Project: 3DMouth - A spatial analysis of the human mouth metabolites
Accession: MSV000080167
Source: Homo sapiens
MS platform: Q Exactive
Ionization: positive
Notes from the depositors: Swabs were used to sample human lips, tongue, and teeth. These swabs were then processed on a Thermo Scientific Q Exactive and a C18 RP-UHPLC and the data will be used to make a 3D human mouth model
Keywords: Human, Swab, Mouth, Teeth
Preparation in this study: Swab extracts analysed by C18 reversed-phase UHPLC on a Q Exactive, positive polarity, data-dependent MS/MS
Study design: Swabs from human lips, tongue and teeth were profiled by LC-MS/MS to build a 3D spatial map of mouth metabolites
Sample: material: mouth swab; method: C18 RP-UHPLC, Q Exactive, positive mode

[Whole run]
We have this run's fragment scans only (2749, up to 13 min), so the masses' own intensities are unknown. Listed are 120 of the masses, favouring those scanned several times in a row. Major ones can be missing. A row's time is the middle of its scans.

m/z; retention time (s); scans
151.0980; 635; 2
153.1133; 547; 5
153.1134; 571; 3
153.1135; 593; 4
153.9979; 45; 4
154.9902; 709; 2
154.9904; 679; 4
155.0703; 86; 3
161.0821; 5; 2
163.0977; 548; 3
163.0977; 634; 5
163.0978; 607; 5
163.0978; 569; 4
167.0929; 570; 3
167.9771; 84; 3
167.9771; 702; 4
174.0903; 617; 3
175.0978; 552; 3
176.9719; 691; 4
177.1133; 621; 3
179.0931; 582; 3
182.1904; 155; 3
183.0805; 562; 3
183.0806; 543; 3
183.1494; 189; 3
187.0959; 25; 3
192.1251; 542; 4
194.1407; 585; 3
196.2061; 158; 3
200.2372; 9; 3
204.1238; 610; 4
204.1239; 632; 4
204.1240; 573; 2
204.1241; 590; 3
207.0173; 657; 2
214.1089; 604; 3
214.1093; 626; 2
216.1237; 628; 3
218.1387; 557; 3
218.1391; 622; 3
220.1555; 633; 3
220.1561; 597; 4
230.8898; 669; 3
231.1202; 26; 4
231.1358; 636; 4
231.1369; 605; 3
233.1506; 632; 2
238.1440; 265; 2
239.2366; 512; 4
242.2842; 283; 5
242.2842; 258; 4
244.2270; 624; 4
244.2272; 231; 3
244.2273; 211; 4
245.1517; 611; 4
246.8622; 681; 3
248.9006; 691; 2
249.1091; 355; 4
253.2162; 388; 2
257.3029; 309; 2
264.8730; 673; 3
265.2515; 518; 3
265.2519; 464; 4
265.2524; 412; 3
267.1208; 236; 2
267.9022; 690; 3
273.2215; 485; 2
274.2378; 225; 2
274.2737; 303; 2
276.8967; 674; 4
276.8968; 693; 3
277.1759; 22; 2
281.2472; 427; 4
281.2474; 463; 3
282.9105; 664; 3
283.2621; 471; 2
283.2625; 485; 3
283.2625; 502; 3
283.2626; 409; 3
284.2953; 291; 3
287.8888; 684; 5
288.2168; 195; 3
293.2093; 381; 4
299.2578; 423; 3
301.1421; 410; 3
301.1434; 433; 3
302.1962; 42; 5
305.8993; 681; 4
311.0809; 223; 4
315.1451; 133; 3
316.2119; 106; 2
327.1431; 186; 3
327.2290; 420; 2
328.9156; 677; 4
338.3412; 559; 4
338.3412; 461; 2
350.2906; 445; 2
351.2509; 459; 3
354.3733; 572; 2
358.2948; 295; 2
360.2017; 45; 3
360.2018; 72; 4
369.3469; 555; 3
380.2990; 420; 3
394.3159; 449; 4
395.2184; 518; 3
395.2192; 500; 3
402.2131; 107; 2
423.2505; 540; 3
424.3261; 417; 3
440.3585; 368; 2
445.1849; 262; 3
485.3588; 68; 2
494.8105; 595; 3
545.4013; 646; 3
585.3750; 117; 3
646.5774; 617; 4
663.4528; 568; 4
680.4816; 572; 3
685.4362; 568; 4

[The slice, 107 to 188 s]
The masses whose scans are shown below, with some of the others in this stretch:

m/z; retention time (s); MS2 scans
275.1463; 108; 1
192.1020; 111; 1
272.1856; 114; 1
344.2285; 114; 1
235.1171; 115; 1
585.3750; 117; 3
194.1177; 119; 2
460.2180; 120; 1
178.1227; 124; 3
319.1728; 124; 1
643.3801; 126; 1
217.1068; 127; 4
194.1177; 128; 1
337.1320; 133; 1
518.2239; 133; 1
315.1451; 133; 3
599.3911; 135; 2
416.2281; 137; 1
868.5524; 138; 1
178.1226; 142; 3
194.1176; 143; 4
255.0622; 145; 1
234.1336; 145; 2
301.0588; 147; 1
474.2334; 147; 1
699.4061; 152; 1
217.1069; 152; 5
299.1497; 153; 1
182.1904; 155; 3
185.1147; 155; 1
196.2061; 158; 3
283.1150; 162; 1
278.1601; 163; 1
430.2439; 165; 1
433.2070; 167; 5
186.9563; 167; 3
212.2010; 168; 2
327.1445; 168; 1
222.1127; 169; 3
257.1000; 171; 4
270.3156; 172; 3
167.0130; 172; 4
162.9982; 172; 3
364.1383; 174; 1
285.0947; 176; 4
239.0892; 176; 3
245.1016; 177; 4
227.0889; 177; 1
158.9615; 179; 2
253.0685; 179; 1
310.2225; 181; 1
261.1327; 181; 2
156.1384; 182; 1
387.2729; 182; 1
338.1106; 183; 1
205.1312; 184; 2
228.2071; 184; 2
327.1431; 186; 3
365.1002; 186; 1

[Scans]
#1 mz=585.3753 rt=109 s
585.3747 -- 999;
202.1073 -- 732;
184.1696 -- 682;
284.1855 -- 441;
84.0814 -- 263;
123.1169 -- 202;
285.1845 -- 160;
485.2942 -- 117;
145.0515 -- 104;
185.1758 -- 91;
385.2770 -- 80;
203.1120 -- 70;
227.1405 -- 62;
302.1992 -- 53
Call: By mass alone: 84.0814 C5H10N+.

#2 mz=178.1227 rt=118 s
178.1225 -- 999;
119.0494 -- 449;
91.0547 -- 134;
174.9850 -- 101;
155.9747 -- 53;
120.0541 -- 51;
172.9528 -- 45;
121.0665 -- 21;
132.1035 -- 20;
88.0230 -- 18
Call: Ion formula C11H16NO+; adduct and structure open.
Peaks:
- 178.1225 = C11H16NO+ (precursor)
- 121.0665 = C8H9O+ (loss of C3H7N)
- 119.0494 = C8H7O+ (loss of C3H9N)
- 91.0547 = C7H7+ (loss of C4H9NO)

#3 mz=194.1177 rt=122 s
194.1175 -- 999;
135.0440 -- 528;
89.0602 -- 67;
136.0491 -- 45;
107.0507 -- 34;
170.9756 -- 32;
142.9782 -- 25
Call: Ion formula C11H16NO2+; adduct and structure open.
Peaks:
- 194.1175 = C11H16NO2+ (precursor)
- 135.0440 = C8H7O2+ (loss of C3H9N)
- 107.0507 = C7H7O+ (loss of C4H9NO)

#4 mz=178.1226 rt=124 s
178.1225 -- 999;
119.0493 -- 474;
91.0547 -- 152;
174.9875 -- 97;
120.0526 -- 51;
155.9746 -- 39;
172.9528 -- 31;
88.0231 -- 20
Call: Ion formula C11H16NO+; adduct and structure open.
Peaks:
- 178.1225 = C11H16NO+ (precursor)
- 119.0493 = C8H7O+ (loss of C3H9N)
- 91.0547 = C7H7+ (loss of C4H9NO)

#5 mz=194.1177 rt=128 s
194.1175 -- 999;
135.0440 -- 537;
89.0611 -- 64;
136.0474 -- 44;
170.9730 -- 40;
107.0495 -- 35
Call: Ion formula C11H16NO2+; adduct and structure open.
Peaks:
- 194.1175 = C11H16NO2+ (precursor)
- 135.0440 = C8H7O2+ (loss of C3H9N)
- 107.0495 = C7H7O+ (loss of C4H9NO)

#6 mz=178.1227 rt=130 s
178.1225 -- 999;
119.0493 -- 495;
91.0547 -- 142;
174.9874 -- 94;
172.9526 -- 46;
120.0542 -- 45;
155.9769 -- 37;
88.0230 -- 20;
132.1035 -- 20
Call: Ion formula C11H16NO+; adduct and structure open.
Peaks:
- 178.1225 = C11H16NO+ (precursor)
- 119.0493 = C8H7O+ (loss of C3H9N)
- 91.0547 = C7H7+ (loss of C4H9NO)

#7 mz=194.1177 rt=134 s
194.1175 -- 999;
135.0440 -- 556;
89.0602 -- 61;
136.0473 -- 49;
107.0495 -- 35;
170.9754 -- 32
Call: Ion formula C11H16NO2+; adduct and structure open.
Peaks:
- 194.1175 = C11H16NO2+ (precursor)
- 135.0440 = C8H7O2+ (loss of C3H9N)
- 107.0495 = C7H7O+ (loss of C4H9NO)

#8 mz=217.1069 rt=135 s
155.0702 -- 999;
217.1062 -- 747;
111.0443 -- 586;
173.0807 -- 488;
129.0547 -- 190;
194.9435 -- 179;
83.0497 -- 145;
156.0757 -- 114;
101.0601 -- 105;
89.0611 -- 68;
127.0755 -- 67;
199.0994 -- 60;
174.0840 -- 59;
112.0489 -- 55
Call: Ion formula C10H17O5+; adduct and structure open.
Peaks:
- 217.1062 = C10H17O5+ (precursor)
- 173.0807 = C8H13O4+ (loss of C2H4O)
- 155.0702 = C8H11O3+ (loss of C2H6O2)
- 129.0547 = C6H9O3+ (loss of C4H8O2)
- 127.0755 = C7H11O2+ (loss of C3H6O3)
- 111.0443 = C6H7O2+
- 101.0601 = C5H9O2+
- 89.0611 = C4H9O2+
- 83.0497 = C5H7O+

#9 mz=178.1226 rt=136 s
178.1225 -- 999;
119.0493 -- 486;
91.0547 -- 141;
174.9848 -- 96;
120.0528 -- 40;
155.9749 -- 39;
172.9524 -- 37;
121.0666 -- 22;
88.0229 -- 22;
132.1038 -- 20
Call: Ion formula C11H16NO+; adduct and structure open.
Peaks:
- 178.1225 = C11H16NO+ (precursor)
- 121.0666 = C8H9O+ (loss of C3H7N)
- 119.0493 = C8H7O+ (loss of C3H9N)
- 91.0547 = C7H7+ (loss of C4H9NO)

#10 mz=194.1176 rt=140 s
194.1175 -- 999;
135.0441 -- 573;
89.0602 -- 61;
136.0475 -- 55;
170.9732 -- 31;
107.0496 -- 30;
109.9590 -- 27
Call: Ion formula C11H16NO2+; adduct and structure open.
Peaks:
- 194.1175 = C11H16NO2+ (precursor)
- 135.0441 = C8H7O2+ (loss of C3H9N)
- 107.0496 = C7H7O+ (loss of C4H9NO)

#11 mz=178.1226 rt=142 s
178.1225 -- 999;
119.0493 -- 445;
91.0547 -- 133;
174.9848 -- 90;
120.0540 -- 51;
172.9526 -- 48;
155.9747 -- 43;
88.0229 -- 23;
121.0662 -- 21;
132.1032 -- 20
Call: Ion formula C11H16NO+; adduct and structure open.
Peaks:
- 178.1225 = C11H16NO+ (precursor)
- 121.0662 = C8H9O+ (loss of C3H7N)
- 119.0493 = C8H7O+ (loss of C3H9N)
- 91.0547 = C7H7+ (loss of C4H9NO)

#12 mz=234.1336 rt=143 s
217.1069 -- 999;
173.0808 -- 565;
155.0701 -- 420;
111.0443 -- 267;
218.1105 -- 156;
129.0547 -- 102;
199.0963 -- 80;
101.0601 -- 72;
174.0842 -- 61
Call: Ion formula C10H20NO5+; adduct and structure open.
Peaks:
- 217.1069 = C10H17O5+ (loss of NH3)
- 199.0963 = C10H15O4+ (loss of H2O + NH3)
- 173.0808 = C8H13O4+ (loss of C2H7NO)
- 155.0701 = C8H11O3+
- 129.0547 = C6H9O3+
- 111.0443 = C6H7O2+
- 101.0601 = C5H9O2+

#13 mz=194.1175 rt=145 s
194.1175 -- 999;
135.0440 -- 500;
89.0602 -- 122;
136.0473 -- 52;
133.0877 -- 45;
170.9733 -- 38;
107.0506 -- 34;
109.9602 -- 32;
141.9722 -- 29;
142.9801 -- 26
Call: Ion formula C11H16NO2+; adduct and structure open.
Peaks:
- 194.1175 = C11H16NO2+ (precursor)
- 135.0440 = C8H7O2+ (loss of C3H9N)
- 107.0506 = C7H7O+ (loss of C4H9NO)

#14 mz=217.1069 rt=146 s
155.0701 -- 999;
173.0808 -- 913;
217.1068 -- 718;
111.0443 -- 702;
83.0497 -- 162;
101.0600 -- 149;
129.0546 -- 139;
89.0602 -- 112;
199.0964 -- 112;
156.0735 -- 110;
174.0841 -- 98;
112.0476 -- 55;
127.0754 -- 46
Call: Ion formula C10H17O5+; adduct and structure open.
Peaks:
- 217.1068 = C10H17O5+ (precursor)
- 199.0964 = C10H15O4+ (loss of H2O)
- 173.0808 = C8H13O4+ (loss of C2H4O)
- 155.0701 = C8H11O3+ (loss of C2H6O2)
- 129.0546 = C6H9O3+ (loss of C4H8O2)
- 127.0754 = C7H11O2+ (loss of C3H6O3)
- 111.0443 = C6H7O2+
- 101.0600 = C5H9O2+
- 89.0602 = C4H9O2+
- 83.0497 = C5H7O+

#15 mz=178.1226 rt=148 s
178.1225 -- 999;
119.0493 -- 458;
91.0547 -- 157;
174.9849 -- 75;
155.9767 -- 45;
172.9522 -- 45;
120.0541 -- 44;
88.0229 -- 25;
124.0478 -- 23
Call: Ion formula C11H16NO+; adduct and structure open.
Peaks:
- 178.1225 = C11H16NO+ (precursor)
- 119.0493 = C8H7O+ (loss of C3H9N)
- 91.0547 = C7H7+ (loss of C4H9NO)

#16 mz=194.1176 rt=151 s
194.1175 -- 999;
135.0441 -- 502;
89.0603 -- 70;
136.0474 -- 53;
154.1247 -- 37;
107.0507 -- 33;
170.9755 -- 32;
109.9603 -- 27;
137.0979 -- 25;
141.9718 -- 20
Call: Ion formula C11H16NO2+; adduct and structure open.
Peaks:
- 194.1175 = C11H16NO2+ (precursor)
- 137.0979 = C9H13O+ (loss of C2H3NO)
- 135.0441 = C8H7O2+ (loss of C3H9N)
- 107.0507 = C7H7O+ (loss of C4H9NO)

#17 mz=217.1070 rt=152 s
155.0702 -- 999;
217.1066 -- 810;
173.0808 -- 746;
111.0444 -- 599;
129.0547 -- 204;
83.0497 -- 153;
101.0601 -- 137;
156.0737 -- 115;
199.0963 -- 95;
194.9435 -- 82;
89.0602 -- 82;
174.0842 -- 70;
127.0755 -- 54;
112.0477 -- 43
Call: Ion formula C10H17O5+; adduct and structure open.
Peaks:
- 217.1066 = C10H17O5+ (precursor)
- 199.0963 = C10H15O4+ (loss of H2O)
- 173.0808 = C8H13O4+ (loss of C2H4O)
- 155.0702 = C8H11O3+ (loss of C2H6O2)
- 129.0547 = C6H9O3+ (loss of C4H8O2)
- 127.0755 = C7H11O2+ (loss of C3H6O3)
- 111.0444 = C6H7O2+
- 101.0601 = C5H9O2+
- 89.0602 = C4H9O2+
- 83.0497 = C5H7O+

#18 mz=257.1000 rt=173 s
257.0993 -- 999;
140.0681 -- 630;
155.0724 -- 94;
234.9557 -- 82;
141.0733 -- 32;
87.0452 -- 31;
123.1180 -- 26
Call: Ion formula C10H18NaO6+; adduct and structure open. This ion alone may not settle the call.

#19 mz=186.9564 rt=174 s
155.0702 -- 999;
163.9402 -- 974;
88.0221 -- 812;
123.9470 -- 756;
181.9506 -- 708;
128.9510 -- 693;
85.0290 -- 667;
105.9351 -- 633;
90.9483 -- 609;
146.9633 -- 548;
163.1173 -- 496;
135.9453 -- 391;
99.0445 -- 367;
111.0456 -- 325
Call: Likely inorganic or metal-containing ion. A better scan would help confirm this.

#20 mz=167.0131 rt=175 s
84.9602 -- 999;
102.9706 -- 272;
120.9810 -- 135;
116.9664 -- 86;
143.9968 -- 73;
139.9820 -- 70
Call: Likely inorganic or metal-containing ion.

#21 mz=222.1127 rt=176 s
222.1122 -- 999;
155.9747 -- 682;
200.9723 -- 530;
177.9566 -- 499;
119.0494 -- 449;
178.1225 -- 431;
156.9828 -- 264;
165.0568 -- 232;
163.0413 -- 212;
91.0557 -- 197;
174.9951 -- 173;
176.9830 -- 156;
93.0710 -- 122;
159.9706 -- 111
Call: Ion formula C12H16NO3+; adduct and structure open.

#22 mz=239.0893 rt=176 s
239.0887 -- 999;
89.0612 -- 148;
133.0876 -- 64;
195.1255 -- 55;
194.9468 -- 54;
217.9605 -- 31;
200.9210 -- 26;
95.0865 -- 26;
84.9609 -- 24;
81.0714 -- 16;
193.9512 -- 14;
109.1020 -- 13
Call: [M+Na]+ of C10H16O5; best candidate, uncertain: Lactone G (AA-DEG), O=C1CCCCC(=O)OCCOCCO1. This ion alone may not settle the call.
Peaks:
- 239.0887 = C10H16NaO5+ (precursor)
- 133.0876 = C6H13O3+
- 109.1020 = C8H13+
- 95.0865 = C7H11+
- 89.0612 = C4H9O2+
- 81.0714 = C6H9+

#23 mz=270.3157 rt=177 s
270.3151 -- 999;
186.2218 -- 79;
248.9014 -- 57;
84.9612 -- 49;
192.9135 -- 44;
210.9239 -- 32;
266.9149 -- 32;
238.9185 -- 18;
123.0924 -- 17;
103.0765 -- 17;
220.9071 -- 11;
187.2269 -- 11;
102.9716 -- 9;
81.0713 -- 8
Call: Tentative composition C18H40N+. A better scan would help confirm this.

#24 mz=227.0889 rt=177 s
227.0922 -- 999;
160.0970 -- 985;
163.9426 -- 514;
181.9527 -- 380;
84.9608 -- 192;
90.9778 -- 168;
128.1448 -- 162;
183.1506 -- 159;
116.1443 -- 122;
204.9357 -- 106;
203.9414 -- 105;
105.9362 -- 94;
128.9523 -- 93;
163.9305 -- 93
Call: Likely inorganic or metal-containing ion. A better scan would help confirm this.

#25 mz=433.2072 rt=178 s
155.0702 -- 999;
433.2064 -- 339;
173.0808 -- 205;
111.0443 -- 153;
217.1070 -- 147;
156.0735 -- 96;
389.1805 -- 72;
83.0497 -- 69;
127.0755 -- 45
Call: [M+H]+ of C20H32O10; best candidate, uncertain: 1,4,7,14,17,20-hexaoxacyclohexacosane-8,13,21,26-tetrone, O=C1CCCCC(=O)OCCOCCOC(=O)CCCCC(=O)OCCOCCO1.
Ranked candidates for C20H32O10 [M+H]+:
- 1,4,7,14,17,20-hexaoxacyclohexacosane-8,13,21,26-tetrone, O=C1CCCCC(=O)OCCOCCOC(=O)CCCCC(=O)OCCOCCO1, p=0.67
- other, p=0.33
Peaks:
- 433.2064 = C20H33O10+ (precursor)
- 389.1805 = C18H29O9+ (loss of C2H4O)
- 217.1070 = C10H17O5+
- 173.0808 = C8H13O4+
- 155.0702 = C8H11O3+
- 127.0755 = C7H11O2+
- 111.0443 = C6H7O2+
- 83.0497 = C5H7O+

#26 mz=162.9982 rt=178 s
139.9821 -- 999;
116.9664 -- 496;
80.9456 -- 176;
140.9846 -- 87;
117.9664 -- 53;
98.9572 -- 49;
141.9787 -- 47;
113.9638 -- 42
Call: Likely inorganic or metal-containing ion.

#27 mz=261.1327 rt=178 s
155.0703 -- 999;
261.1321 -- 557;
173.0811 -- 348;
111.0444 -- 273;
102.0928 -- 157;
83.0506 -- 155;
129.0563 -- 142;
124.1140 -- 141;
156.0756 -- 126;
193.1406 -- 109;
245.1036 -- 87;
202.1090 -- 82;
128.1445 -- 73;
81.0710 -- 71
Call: Probably not a sample metabolite as such: magnesium adduct ion, MgC12H19N3O2+.

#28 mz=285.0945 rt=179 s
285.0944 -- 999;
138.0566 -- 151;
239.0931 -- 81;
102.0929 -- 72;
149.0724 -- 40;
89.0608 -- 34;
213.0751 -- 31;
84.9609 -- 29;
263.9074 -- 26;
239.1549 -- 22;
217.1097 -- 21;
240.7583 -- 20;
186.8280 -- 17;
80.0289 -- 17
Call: Tentative composition C11H18NaO7+. This ion alone may not settle the call.

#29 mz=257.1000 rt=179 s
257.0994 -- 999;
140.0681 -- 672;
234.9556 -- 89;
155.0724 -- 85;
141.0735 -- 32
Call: Ion formula C10H18NaO6+; adduct and structure open. This ion alone may not settle the call.

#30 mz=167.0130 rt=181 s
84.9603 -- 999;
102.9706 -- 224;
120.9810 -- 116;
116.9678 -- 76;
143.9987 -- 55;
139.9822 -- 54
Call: Likely inorganic or metal-containing ion.

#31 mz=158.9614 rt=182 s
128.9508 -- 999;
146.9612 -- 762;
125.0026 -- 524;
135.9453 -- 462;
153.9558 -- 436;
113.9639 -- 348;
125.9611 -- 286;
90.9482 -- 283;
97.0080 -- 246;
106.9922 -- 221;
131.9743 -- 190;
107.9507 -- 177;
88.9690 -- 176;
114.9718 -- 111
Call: Likely salt cluster ion.

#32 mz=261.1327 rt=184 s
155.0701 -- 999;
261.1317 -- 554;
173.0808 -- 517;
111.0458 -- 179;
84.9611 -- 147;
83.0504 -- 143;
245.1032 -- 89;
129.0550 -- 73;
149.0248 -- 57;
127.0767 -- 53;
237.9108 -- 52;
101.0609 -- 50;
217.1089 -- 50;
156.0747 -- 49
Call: Probably not a sample metabolite as such: magnesium adduct ion, MgC12H19N3O2+.

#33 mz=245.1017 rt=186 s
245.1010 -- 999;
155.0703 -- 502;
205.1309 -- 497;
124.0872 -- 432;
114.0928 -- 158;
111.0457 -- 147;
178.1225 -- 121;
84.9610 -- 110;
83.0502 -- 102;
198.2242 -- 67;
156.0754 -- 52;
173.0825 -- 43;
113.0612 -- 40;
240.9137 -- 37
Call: Neutral losses: C6H10O5 to 83.0502.

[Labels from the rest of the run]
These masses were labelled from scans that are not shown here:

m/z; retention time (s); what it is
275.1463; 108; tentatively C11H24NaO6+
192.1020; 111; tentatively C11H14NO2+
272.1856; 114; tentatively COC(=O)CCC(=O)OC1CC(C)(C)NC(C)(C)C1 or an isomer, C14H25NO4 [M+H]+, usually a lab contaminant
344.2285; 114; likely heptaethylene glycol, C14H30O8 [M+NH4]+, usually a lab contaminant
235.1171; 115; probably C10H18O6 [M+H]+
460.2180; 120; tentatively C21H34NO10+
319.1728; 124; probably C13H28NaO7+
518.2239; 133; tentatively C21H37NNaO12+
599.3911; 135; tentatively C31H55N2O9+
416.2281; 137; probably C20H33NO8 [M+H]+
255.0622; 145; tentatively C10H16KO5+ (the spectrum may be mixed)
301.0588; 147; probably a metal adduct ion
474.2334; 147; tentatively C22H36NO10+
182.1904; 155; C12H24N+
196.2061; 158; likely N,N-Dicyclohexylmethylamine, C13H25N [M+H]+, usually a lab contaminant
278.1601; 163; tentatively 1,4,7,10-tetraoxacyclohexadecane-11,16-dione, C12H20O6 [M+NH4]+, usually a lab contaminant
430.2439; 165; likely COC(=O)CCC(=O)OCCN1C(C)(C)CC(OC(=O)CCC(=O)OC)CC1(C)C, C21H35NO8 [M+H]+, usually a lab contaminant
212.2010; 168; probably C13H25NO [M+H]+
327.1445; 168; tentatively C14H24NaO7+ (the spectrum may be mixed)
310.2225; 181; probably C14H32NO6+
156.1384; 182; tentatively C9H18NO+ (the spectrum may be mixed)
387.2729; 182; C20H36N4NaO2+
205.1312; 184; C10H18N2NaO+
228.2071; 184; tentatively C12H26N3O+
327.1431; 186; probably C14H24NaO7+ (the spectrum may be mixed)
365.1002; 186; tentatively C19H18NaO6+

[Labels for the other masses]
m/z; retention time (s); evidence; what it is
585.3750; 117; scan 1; no label
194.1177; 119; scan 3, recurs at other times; C11H16NO2+ (perhaps background, or a peak's tail)
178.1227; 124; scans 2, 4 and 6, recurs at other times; C11H16NO+ (perhaps background, or a peak's tail)
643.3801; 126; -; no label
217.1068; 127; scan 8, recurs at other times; C10H17O5+ (perhaps background, or a peak's tail)
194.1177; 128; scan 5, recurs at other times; C11H16NO2+ (perhaps background, or a peak's tail)
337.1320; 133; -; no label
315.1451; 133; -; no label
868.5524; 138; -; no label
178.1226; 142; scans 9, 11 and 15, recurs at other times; C11H16NO+ (perhaps background, or a peak's tail)
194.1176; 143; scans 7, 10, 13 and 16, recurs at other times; C11H16NO2+ (perhaps background, or a peak's tail)
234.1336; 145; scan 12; C10H20NO5+
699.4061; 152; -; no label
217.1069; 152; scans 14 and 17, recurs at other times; C10H17O5+ (perhaps background, or a peak's tail)
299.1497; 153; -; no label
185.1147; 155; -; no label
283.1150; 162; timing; probably [M+Na]+ of the molecule that gives 278.1601 (tentatively 1,4,7,10-tetraoxacyclohexadecane-11,16-dione), usually a lab contaminant
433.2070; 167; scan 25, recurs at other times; tentatively 1,4,7,14,17,20-hexaoxacyclohexacosane-8,13,21,26-tetrone, C20H32O10 [M+H]+, usually a lab contaminant (perhaps background, or a peak's tail)
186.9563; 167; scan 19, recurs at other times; probably an inorganic or metal-containing ion (perhaps background, or a peak's tail)
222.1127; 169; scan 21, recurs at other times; probably C12H16NO3+ (perhaps background, or a peak's tail)
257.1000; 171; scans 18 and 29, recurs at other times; probably C10H18NaO6+ (perhaps background, or a peak's tail)
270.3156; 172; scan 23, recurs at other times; tentatively C18H40N+ (perhaps background, or a peak's tail)
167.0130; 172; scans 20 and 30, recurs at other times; probably an inorganic or metal-containing ion (perhaps background, or a peak's tail)
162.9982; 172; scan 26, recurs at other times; probably an inorganic or metal-containing ion (perhaps background, or a peak's tail)
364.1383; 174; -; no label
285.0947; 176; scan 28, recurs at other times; tentatively C11H18NaO7+ (perhaps background, or a peak's tail)
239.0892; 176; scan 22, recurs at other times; tentatively Lactone G (AA-DEG), C10H16O5 [M+Na]+, usually a lab contaminant (perhaps background, or a peak's tail)
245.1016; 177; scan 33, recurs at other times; no label (perhaps background, or a peak's tail)
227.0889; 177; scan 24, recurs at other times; probably an inorganic or metal-containing ion (perhaps background, or a peak's tail)
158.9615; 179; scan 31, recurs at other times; probably a salt cluster ion (perhaps background, or a peak's tail)
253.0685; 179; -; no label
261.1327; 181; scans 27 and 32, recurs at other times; probably a magnesium adduct ion (perhaps background, or a peak's tail)
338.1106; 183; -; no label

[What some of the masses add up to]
- At 163 s, 2 masses probably come from one molecule, tentatively 1,4,7,10-tetraoxacyclohexadecane-11,16-dione (C12H20O6), usually a lab contaminant: 278.1601 [M+NH4]+ and 283.1150 [M+Na]+.